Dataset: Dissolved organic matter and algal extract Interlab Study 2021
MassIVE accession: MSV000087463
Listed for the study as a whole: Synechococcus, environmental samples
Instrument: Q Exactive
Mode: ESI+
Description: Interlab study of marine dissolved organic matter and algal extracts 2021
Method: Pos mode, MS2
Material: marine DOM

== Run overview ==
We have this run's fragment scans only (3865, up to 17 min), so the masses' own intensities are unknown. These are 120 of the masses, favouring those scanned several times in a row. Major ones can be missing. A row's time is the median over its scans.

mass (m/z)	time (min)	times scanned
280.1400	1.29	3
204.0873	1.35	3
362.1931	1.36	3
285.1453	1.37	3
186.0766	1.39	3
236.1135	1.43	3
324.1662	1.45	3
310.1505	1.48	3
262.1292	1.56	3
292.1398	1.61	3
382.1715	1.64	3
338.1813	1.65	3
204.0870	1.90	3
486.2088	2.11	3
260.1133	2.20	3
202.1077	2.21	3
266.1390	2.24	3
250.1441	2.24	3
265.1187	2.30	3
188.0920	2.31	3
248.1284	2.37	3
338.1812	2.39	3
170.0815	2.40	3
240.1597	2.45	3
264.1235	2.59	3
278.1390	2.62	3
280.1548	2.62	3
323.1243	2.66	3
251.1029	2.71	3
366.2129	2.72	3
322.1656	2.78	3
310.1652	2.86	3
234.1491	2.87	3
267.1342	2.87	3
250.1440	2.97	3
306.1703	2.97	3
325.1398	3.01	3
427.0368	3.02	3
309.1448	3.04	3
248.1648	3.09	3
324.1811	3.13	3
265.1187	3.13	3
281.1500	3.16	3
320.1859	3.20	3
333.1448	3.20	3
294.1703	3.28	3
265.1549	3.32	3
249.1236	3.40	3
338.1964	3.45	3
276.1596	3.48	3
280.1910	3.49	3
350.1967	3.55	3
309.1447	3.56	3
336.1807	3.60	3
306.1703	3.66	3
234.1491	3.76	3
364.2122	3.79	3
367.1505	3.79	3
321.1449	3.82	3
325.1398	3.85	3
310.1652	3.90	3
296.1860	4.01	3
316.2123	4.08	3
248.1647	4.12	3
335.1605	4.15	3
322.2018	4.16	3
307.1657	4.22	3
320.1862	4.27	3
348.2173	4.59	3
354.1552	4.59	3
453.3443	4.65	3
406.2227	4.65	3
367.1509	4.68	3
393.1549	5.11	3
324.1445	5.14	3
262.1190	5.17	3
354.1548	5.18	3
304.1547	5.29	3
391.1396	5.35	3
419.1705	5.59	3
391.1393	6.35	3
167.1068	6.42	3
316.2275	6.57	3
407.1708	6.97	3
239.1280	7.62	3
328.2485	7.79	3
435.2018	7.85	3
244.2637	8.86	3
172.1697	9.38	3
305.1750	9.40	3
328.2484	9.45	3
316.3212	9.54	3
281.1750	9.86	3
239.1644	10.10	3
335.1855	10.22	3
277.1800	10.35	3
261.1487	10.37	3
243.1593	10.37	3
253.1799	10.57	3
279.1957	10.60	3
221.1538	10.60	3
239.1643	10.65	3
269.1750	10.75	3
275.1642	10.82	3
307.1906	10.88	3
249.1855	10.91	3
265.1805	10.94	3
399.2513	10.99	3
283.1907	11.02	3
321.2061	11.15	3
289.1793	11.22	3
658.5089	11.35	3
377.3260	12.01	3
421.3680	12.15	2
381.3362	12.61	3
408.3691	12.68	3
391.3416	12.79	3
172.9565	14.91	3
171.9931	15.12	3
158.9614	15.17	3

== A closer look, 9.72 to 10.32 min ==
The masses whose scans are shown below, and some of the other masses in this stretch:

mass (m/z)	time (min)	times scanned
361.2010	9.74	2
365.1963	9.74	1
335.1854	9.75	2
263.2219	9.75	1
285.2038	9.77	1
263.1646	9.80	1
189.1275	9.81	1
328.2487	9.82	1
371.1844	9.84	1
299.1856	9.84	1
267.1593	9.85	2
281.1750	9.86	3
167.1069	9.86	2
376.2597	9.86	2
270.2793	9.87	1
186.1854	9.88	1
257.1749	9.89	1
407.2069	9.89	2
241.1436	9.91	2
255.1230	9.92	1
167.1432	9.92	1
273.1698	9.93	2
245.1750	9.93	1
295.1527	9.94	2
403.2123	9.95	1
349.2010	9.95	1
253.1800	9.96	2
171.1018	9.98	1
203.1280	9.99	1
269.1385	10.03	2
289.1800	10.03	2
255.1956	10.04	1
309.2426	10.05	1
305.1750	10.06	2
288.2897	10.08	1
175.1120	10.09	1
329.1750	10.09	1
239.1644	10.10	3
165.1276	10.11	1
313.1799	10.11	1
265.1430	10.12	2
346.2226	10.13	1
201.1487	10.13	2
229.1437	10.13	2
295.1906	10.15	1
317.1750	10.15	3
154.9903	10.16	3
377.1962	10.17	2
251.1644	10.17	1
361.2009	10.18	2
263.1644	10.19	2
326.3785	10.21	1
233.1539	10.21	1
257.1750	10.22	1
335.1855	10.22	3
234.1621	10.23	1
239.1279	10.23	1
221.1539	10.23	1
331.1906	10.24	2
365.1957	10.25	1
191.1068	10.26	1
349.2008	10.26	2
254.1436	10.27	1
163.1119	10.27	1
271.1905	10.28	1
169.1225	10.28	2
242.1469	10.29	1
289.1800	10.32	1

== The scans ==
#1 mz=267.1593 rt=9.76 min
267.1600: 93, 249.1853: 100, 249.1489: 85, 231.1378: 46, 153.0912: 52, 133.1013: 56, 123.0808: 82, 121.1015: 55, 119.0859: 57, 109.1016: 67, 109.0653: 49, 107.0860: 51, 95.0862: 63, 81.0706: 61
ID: Composition C15H23O4+; not identified further.
Annotated peaks:
267.1600 C15H23O4+ precursor
249.1489 C15H21O3+ (H2O lost)
231.1378 C15H19O2+ (2 H2O lost)
153.0912 C9H13O2+ (C6H10O2 lost)
119.0859 C9H11+ (C6H12O4 lost)
109.1016 C8H13+ (C7H10O4 lost)
109.0653 C7H9O+ (C8H14O3 lost)
107.0860 C8H11+ (C7H12O4 lost)
95.0862 C7H11+ (C8H12O4 lost)
81.0706 C6H9+ (C9H14O4 lost)

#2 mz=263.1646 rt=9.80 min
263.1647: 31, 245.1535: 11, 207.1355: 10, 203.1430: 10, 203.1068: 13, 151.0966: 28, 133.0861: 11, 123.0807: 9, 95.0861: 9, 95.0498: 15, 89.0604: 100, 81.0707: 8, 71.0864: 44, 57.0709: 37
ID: Likely formula C16H22O3 ([M+H]+, ion C16H23O3+).
Annotated peaks:
263.1647 C16H23O3+ precursor
245.1535 C16H21O2+ (H2O lost)
203.1430 C14H19O+ (C2H4O2 lost)
203.1068 C13H15O2+ (C3H8O lost)
95.0861 C7H11+ (C9H12O3 lost)
95.0498 C6H7O+ (C10H16O2 lost)
81.0707 C6H9+ (C10H14O3 lost)
71.0864 C5H11+ (C11H12O3 lost)
57.0709 C4H9+

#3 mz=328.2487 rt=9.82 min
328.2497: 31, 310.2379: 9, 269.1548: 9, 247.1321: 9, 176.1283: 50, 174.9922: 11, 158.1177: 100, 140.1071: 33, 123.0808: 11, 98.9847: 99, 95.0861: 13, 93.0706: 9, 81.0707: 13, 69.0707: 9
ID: Tentatively CC(C)CC1NC(=O)CCCCCCCC(C)OC(=O)CC1O or a related isomer (C18H33NO4, [M+H]+).
Annotated peaks:
328.2497 C18H34NO4+ precursor
310.2379 C18H32NO3+ (H2O lost)
176.1283 C8H18NO3+ (C10H16O lost)
158.1177 C8H16NO2+ (C10H18O2 lost)
140.1071 C8H14NO+ (C10H20O3 lost)
95.0861 C7H11+
93.0706 C7H9+
81.0707 C6H9+
69.0707 C5H9+

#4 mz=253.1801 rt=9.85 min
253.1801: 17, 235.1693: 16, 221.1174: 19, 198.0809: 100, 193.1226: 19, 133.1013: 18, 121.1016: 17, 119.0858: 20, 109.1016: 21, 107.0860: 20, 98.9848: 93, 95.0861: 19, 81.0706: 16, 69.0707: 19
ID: Composition C15H25O3+; not identified further.
Annotated peaks:
253.1801 C15H25O3+ precursor
235.1693 C15H23O2+ (H2O lost)
193.1226 C12H17O2+ (C3H8O lost)
119.0858 C9H11+ (C6H14O3 lost)
109.1016 C8H13+ (C7H12O3 lost)
107.0860 C8H11+ (C7H14O3 lost)
95.0861 C7H11+ (C8H14O3 lost)
81.0706 C6H9+ (C9H16O3 lost)
69.0707 C5H9+ (C10H16O3 lost)

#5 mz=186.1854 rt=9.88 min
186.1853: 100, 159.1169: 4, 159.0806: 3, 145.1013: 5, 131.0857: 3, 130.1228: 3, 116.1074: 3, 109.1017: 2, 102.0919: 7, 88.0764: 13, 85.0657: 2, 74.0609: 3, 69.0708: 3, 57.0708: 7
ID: Likely formula C11H23NO ([M+H]+, ion C11H24NO+).
Annotated peaks:
186.1853 C11H24NO+ precursor
130.1228 C7H16NO+ (C4H8 lost)
116.1074 C6H14NO+ (C5H10 lost)
109.1017 C8H13+
102.0919 C5H12NO+ (C6H12 lost)
88.0764 C4H10NO+ (C7H14 lost)
85.0657 C5H9O+ (C6H15N lost)
74.0609 C3H8NO+ (C8H16 lost)
69.0708 C5H9+ (C6H15NO lost)
57.0708 C4H9+ (C7H15NO lost)

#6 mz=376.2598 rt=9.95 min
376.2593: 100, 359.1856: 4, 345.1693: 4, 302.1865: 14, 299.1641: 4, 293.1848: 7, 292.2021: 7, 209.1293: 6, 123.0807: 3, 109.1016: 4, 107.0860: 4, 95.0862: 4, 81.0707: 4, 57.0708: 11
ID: Best ion formula, uncertain: C21H34N3O3+. A better scan would help confirm this.
Annotated peaks:
376.2593 C21H34N3O3+ precursor
302.1865 C17H24N3O2+ (C4H10O lost)
292.2021 C16H26N3O2+ (C5H8O lost)
209.1293 C11H17N2O2+ (C10H17NO lost)
109.1016 C8H13+
107.0860 C8H11+
95.0862 C7H11+
81.0707 C6H9+
57.0708 C4H9+

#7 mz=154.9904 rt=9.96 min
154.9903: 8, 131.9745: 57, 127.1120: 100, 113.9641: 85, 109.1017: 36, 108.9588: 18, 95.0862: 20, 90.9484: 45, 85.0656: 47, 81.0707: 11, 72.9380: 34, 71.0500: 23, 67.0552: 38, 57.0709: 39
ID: Probably not a sample metabolite as such: iron adduct ion, FeC4H7N2O+. A better scan would help confirm this.

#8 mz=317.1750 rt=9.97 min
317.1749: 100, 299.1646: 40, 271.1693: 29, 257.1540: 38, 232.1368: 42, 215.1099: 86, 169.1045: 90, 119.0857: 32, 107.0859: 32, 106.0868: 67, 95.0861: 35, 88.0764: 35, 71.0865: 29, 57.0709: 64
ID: Composition C19H25O4+; not identified further.
Annotated peaks:
317.1749 C19H25O4+ precursor
299.1646 C19H23O3+ (H2O lost)
271.1693 C18H23O2+ (CH2O2 lost)
257.1540 C17H21O2+ (C2H4O2 lost)
119.0857 C9H11+ (C10H14O4 lost)
107.0859 C8H11+
95.0861 C7H11+
71.0865 C5H11+
57.0709 C4H9+

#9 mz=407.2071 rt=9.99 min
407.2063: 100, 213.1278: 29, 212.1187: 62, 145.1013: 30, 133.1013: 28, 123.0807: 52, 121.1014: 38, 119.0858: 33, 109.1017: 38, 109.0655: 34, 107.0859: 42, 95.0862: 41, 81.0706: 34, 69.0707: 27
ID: Likely formula C22H30O7 ([M+H]+, ion C22H31O7+).
Annotated peaks:
407.2063 C22H31O7+ precursor
213.1278 C15H17O+ (C7H14O6 lost)
145.1013 C11H13+
119.0858 C9H11+
109.1017 C8H13+
109.0655 C7H9O+
107.0859 C8H11+
95.0862 C7H11+
81.0706 C6H9+
69.0707 C5H9+

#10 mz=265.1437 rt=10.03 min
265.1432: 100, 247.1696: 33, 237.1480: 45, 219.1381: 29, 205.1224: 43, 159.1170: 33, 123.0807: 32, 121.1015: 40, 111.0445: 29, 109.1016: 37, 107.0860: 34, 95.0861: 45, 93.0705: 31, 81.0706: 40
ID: Composition C15H21O4+; not identified further.
Annotated peaks:
265.1432 C15H21O4+ precursor
219.1381 C14H19O2+ (CH2O2 lost)
205.1224 C13H17O2+ (C2H4O2 lost)
159.1170 C12H15+ (C3H6O4 lost)
111.0445 C6H7O2+ (C9H14O2 lost)
109.1016 C8H13+ (C7H8O4 lost)
107.0860 C8H11+ (C7H10O4 lost)
95.0861 C7H11+ (C8H10O4 lost)
93.0705 C7H9+ (C8H12O4 lost)
81.0706 C6H9+ (C9H12O4 lost)

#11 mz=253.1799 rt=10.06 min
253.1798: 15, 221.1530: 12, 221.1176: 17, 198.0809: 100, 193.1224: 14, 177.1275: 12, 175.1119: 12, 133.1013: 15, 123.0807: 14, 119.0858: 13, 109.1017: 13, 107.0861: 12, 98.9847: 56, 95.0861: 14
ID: Likely formula C15H24O3 ([M+H]+, ion C15H25O3+).
Annotated peaks:
253.1798 C15H25O3+ precursor
193.1224 C12H17O2+ (C3H8O lost)
177.1275 C12H17O+ (C3H8O2 lost)
175.1119 C12H15O+
119.0858 C9H11+ (C6H14O3 lost)
109.1017 C8H13+ (C7H12O3 lost)
107.0861 C8H11+ (C7H14O3 lost)
95.0861 C7H11+ (C8H14O3 lost)

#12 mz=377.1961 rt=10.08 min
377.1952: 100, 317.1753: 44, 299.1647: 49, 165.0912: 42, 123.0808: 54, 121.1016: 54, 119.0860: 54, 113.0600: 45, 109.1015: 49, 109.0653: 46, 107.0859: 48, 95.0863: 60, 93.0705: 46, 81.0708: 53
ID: Likely formula C21H28O6 ([M+H]+, ion C21H29O6+).
Annotated peaks:
377.1952 C21H29O6+ precursor
317.1753 C19H25O4+ (C2H4O2 lost)
299.1647 C19H23O3+ (C2H6O3 lost)
165.0912 C10H13O2+
119.0860 C9H11+
113.0600 C6H9O2+
109.1015 C8H13+
109.0653 C7H9O+
107.0859 C8H11+
95.0863 C7H11+
93.0705 C7H9+
81.0708 C6H9+

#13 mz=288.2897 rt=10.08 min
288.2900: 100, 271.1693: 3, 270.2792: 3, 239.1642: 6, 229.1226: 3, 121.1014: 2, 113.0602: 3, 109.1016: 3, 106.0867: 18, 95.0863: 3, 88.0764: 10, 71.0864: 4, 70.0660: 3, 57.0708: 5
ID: Composition C17H38NO2+; not identified further.
Annotated peaks:
288.2900 C17H38NO2+ precursor
270.2792 C17H36NO+ (H2O lost)
109.1016 C8H13+
95.0863 C7H11+
71.0864 C5H11+
57.0708 C4H9+

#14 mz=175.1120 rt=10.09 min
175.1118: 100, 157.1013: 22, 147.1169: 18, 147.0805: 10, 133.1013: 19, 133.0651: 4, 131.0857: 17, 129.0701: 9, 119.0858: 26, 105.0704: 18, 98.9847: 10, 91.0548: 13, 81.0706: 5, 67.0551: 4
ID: Composition C12H15O+; not identified further. May be an in-source fragment.
Annotated peaks:
175.1118 C12H15O+ precursor
157.1013 C12H13+ (H2O lost)
147.1169 C11H15+ (CO lost)
147.0805 C10H11O+ (C2H4 lost)
133.0651 C9H9O+ (C3H6 lost)
131.0857 C10H11+ (C2H4O lost)
129.0701 C10H9+ (C2H6O lost)
119.0858 C9H11+ (C3H4O lost)
105.0704 C8H9+ (C4H6O lost)
91.0548 C7H7+ (C5H8O lost)
81.0706 C6H9+ (C6H6O lost)
67.0551 C5H7+ (C7H8O lost)

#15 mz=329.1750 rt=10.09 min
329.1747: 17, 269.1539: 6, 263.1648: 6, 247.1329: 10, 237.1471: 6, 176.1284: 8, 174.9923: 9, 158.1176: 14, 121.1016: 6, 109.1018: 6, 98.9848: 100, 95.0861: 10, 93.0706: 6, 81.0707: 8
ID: Composition C20H25O4+; not identified further. Much of the strong signal is not assigned to this ion.

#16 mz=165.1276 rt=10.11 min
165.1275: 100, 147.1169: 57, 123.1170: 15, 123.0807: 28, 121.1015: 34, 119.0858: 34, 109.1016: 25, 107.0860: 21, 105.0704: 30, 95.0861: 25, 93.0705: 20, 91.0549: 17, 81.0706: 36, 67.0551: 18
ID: Composition C11H17O+; not identified further.
Annotated peaks:
165.1275 C11H17O+ precursor
147.1169 C11H15+ (H2O lost)
123.1170 C9H15+ (C2H2O lost)
119.0858 C9H11+ (C2H6O lost)
109.1016 C8H13+ (C3H4O lost)
107.0860 C8H11+ (C3H6O lost)
105.0704 C8H9+ (C3H8O lost)
95.0861 C7H11+ (C4H6O lost)
93.0705 C7H9+ (C4H8O lost)
91.0549 C7H7+ (C4H10O lost)
81.0706 C6H9+ (C5H8O lost)
67.0551 C5H7+ (C6H10O lost)

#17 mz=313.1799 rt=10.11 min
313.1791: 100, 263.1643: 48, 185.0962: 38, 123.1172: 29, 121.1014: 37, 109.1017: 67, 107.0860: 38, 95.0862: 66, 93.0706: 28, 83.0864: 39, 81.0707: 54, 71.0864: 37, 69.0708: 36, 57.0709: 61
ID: Composition C20H25O3+; not identified further.
Annotated peaks:
313.1791 C20H25O3+ precursor
263.1643 C16H23O3+ (C4H2 lost)
185.0962 C13H13O+ (C7H12O2 lost)
123.1172 C9H15+ (C11H10O3 lost)
109.1017 C8H13+
107.0860 C8H11+
95.0862 C7H11+
93.0706 C7H9+
83.0864 C6H11+
81.0707 C6H9+
71.0864 C5H11+
69.0708 C5H9+
57.0709 C4H9+

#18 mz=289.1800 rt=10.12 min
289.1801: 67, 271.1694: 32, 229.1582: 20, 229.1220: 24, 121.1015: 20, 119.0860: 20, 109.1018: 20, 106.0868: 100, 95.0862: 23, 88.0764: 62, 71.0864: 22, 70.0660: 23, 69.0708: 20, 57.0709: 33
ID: Neutral losses: H2O to 271.1694. Small ions: 119.0860 C9H11+, 109.1018 C8H13+, 95.0862 C7H11+, 88.0764 C4H10NO+, 71.0864 C5H11+, 70.0660 C4H8N+, 69.0708 C5H9+, 57.0709 C4H9+. No formula scored well. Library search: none.

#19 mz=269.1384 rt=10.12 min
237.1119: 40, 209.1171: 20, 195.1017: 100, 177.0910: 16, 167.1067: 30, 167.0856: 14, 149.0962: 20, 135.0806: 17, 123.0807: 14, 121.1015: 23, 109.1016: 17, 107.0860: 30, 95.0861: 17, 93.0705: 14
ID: Likely formula C14H20O5 ([M+H]+, ion C14H21O5+).
Annotated peaks:
237.1119 C13H17O4+ (CH4O lost)
209.1171 C12H17O3+ (C2H4O2 lost)
195.1017 C11H15O3+ (C3H6O2 lost)
177.0910 C11H13O2+ (C3H8O3 lost)
167.1067 C10H15O2+ (C4H6O3 lost)
167.0856 C13H11+
149.0962 C10H13O+ (C4H8O4 lost)
135.0806 C9H11O+ (C5H10O4 lost)
109.1016 C8H13+ (C6H8O5 lost)
107.0860 C8H11+ (C6H10O5 lost)
95.0861 C7H11+ (C7H10O5 lost)
93.0705 C7H9+ (C7H12O5 lost)

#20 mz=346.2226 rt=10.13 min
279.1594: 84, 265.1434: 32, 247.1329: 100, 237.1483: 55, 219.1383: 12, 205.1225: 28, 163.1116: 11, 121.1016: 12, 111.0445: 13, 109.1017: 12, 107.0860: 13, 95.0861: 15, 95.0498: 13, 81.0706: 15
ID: Likely formula C17H28O6 ([M+NH4]+, ion C17H32NO6+).
Annotated peaks:
279.1594 C16H23O4+
265.1434 C15H21O4+
247.1329 C15H19O3+
237.1483 C14H21O3+
219.1383 C14H19O2+
163.1116 C11H15O+
111.0445 C6H7O2+
109.1017 C8H13+
107.0860 C8H11+
95.0861 C7H11+
95.0498 C6H7O+
81.0706 C6H9+

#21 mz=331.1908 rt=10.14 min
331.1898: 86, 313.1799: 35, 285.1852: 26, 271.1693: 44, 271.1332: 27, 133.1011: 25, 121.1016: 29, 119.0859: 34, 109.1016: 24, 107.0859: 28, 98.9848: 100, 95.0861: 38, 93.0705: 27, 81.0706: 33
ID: Composition C20H27O4+; not identified further.
Annotated peaks:
331.1898 C20H27O4+ precursor
313.1799 C20H25O3+ (H2O lost)
285.1852 C19H25O2+ (CH2O2 lost)
271.1693 C18H23O2+ (C2H4O2 lost)
271.1332 C17H19O3+ (C3H8O lost)
119.0859 C9H11+
109.1016 C8H13+
107.0859 C8H11+
95.0861 C7H11+
93.0705 C7H9+
81.0706 C6H9+

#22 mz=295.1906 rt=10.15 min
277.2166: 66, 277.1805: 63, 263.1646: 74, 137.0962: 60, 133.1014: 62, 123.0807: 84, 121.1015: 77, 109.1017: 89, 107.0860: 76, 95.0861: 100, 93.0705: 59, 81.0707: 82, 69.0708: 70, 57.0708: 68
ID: Likely formula C17H26O4 ([M+H]+, ion C17H27O4+).
Annotated peaks:
277.1805 C17H25O3+ (H2O lost)
263.1646 C16H23O3+ (CH4O lost)
137.0962 C9H13O+ (C8H14O3 lost)
109.1017 C8H13+ (C9H14O4 lost)
107.0860 C8H11+ (C9H16O4 lost)
95.0861 C7H11+
93.0705 C7H9+
81.0707 C6H9+
69.0708 C5H9+
57.0708 C4H9+

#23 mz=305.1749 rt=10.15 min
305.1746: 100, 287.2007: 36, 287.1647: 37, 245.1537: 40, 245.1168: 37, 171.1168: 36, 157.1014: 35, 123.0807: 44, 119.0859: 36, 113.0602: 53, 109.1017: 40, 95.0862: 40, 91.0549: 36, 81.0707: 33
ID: Composition C18H25O4+; not identified further.
Annotated peaks:
305.1746 C18H25O4+ precursor
287.1647 C18H23O3+ (H2O lost)
245.1537 C16H21O2+ (C2H4O2 lost)
245.1168 C15H17O3+ (C3H8O lost)
171.1168 C13H15+ (C5H10O4 lost)
157.1014 C12H13+ (C6H12O4 lost)
119.0859 C9H11+ (C9H14O4 lost)
113.0602 C6H9O2+ (C12H16O2 lost)
109.1017 C8H13+ (C10H12O4 lost)
95.0862 C7H11+
91.0549 C7H7+
81.0707 C6H9+

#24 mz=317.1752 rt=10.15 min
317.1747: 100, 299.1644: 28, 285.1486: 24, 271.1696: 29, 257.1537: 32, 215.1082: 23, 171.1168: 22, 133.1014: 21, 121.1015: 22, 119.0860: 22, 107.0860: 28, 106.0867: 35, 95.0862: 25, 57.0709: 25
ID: Composition C19H25O4+; not identified further.
Annotated peaks:
317.1747 C19H25O4+ precursor
299.1644 C19H23O3+ (H2O lost)
285.1486 C18H21O3+ (CH4O lost)
271.1696 C18H23O2+ (CH2O2 lost)
257.1537 C17H21O2+ (C2H4O2 lost)
215.1082 C14H15O2+ (C5H10O2 lost)
171.1168 C13H15+ (C6H10O4 lost)
119.0860 C9H11+ (C10H14O4 lost)
107.0860 C8H11+
95.0862 C7H11+
57.0709 C4H9+

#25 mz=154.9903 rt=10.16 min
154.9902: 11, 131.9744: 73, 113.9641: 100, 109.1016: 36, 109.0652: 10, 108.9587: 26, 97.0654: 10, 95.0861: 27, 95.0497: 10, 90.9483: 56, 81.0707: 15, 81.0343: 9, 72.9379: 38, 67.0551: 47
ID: Probably not a sample metabolite as such: iron adduct ion, FeC4H7N2O+.

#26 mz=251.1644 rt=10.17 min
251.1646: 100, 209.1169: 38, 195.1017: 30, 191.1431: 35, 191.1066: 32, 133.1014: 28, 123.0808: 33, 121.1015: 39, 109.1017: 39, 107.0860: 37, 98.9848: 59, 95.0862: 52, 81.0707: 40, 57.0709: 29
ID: Composition C15H23O3+; not identified further.
Annotated peaks:
251.1646 C15H23O3+ precursor
209.1169 C12H17O3+ (C3H6 lost)
195.1017 C11H15O3+ (C4H8 lost)
191.1431 C13H19O+ (C2H4O2 lost)
191.1066 C12H15O2+ (C3H8O lost)
109.1017 C8H13+ (C7H10O3 lost)
107.0860 C8H11+ (C7H12O3 lost)
95.0862 C7H11+ (C8H12O3 lost)
81.0707 C6H9+ (C9H14O3 lost)
57.0709 C4H9+ (C11H14O3 lost)

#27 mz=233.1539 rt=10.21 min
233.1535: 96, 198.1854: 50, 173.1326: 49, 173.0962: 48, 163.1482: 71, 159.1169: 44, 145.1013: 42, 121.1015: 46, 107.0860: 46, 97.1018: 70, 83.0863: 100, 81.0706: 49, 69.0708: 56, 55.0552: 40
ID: Composition C15H21O2+; not identified further.
Annotated peaks:
233.1535 C15H21O2+ precursor
173.1326 C13H17+ (C2H4O2 lost)
173.0962 C12H13O+ (C3H8O lost)
163.1482 C12H19+ (C3H2O2 lost)
159.1169 C12H15+ (C3H6O2 lost)
145.1013 C11H13+ (C4H8O2 lost)
107.0860 C8H11+ (C7H10O2 lost)
97.1018 C7H13+ (C8H8O2 lost)
83.0863 C6H11+ (C9H10O2 lost)
81.0706 C6H9+ (C9H12O2 lost)
69.0708 C5H9+ (C10H12O2 lost)
55.0552 C4H7+ (C11H14O2 lost)

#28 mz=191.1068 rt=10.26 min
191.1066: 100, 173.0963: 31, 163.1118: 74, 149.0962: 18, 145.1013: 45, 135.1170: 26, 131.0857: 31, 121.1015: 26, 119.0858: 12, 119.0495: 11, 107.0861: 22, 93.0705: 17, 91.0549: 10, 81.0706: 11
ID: Composition C12H15O2+; not identified further.
Annotated peaks:
191.1066 C12H15O2+ precursor
173.0963 C12H13O+ (H2O lost)
163.1118 C11H15O+ (CO lost)
149.0962 C10H13O+ (C2H2O lost)
145.1013 C11H13+ (CH2O2 lost)
135.1170 C10H15+ (C2O2 lost)
131.0857 C10H11+ (C2H4O2 lost)
119.0858 C9H11+ (C3H4O2 lost)
119.0495 C8H7O+ (C4H8O lost)
107.0861 C8H11+ (C4H4O2 lost)
93.0705 C7H9+ (C5H6O2 lost)
91.0549 C7H7+ (C5H8O2 lost)
81.0706 C6H9+ (C6H6O2 lost)

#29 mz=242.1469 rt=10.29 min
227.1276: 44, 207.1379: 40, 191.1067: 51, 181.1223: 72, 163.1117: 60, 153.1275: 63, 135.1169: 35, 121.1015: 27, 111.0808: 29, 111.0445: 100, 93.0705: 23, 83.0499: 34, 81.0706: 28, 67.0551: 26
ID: No formula scored well. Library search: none.

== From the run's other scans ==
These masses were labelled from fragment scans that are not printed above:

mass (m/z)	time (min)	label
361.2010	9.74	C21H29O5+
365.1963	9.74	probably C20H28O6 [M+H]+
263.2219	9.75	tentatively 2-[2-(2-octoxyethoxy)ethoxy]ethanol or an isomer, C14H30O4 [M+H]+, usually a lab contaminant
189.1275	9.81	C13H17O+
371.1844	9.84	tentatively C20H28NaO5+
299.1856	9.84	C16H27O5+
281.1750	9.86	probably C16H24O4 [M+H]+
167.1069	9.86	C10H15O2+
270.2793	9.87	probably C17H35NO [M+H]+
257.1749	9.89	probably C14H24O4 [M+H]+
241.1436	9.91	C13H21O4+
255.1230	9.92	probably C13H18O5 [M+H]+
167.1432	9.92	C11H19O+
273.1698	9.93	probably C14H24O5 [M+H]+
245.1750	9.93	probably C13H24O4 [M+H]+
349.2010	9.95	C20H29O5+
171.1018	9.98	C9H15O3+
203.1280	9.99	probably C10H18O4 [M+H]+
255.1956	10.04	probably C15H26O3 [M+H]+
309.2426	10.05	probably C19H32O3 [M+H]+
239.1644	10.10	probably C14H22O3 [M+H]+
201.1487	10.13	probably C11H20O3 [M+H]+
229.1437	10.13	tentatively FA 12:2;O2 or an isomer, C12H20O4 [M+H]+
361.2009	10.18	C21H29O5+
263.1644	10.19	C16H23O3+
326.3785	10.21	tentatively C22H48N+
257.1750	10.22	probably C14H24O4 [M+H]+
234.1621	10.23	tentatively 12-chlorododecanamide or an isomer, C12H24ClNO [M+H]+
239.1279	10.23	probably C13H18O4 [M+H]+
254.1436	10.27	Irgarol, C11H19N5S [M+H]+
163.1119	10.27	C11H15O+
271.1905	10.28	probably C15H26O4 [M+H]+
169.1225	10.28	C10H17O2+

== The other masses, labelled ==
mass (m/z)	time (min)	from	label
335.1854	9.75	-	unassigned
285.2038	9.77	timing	probably [M+Na]+ of the molecule that gives 263.2219 (tentatively 2-[2-(2-octoxyethoxy)ethoxy]ethanol or an isomer), usually a lab contaminant
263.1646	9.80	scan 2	probably C16H22O3 [M+H]+
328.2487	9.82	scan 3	tentatively CC(C)CC1NC(=O)CCCCCCCC(C)OC(=O)CC1O or an isomer, C18H33NO4 [M+H]+
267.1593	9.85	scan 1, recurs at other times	C15H23O4+ (perhaps background, or a peak's tail)
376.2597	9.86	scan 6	tentatively C21H34N3O3+
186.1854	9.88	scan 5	probably C11H23NO [M+H]+
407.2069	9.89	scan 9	probably C22H30O7 [M+H]+
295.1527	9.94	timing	probably [M+Na]+ of the molecule that gives 273.1698 (C14H24O5)
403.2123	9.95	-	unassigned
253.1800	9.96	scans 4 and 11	probably C15H24O3 [M+H]+
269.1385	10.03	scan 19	probably C14H20O5 [M+H]+
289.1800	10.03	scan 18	unassigned
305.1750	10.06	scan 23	C18H25O4+
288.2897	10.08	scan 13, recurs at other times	C17H38NO2+ (perhaps background, or a peak's tail)
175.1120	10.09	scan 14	C12H15O+
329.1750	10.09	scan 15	probably C20H25O4+ (the spectrum may be mixed)
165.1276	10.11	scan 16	C11H17O+
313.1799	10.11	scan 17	C20H25O3+
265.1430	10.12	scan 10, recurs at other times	C15H21O4+ (perhaps background, or a peak's tail)
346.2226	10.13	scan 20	probably C17H28O6 [M+NH4]+
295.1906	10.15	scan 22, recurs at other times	probably C17H26O4 [M+H]+ (perhaps background, or a peak's tail)
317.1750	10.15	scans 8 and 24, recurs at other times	C19H25O4+ (perhaps background, or a peak's tail)
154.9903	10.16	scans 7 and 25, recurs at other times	probably an iron adduct ion (perhaps background, or a peak's tail)
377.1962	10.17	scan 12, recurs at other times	probably C21H28O6 [M+H]+ (perhaps background, or a peak's tail)
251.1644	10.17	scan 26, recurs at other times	C15H23O3+ (perhaps background, or a peak's tail)
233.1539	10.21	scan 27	C15H21O2+
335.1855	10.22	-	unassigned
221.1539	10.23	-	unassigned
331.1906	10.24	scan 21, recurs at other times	C20H27O4+ (perhaps background, or a peak's tail)
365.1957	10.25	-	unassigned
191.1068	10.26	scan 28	C12H15O2+
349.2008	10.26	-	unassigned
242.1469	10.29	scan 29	unassigned
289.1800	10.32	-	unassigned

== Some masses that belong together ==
- At 9.75 min, 2 masses probably come from one molecule, tentatively 2-[2-(2-octoxyethoxy)ethoxy]ethanol or an isomer (C14H30O4), usually a lab contaminant: 263.2219 [M+H]+ and 285.2038 [M+Na]+.
- At 9.93 min, 2 masses probably come from one molecule, C14H24O5: 273.1698 [M+H]+ and 295.1527 [M+Na]+.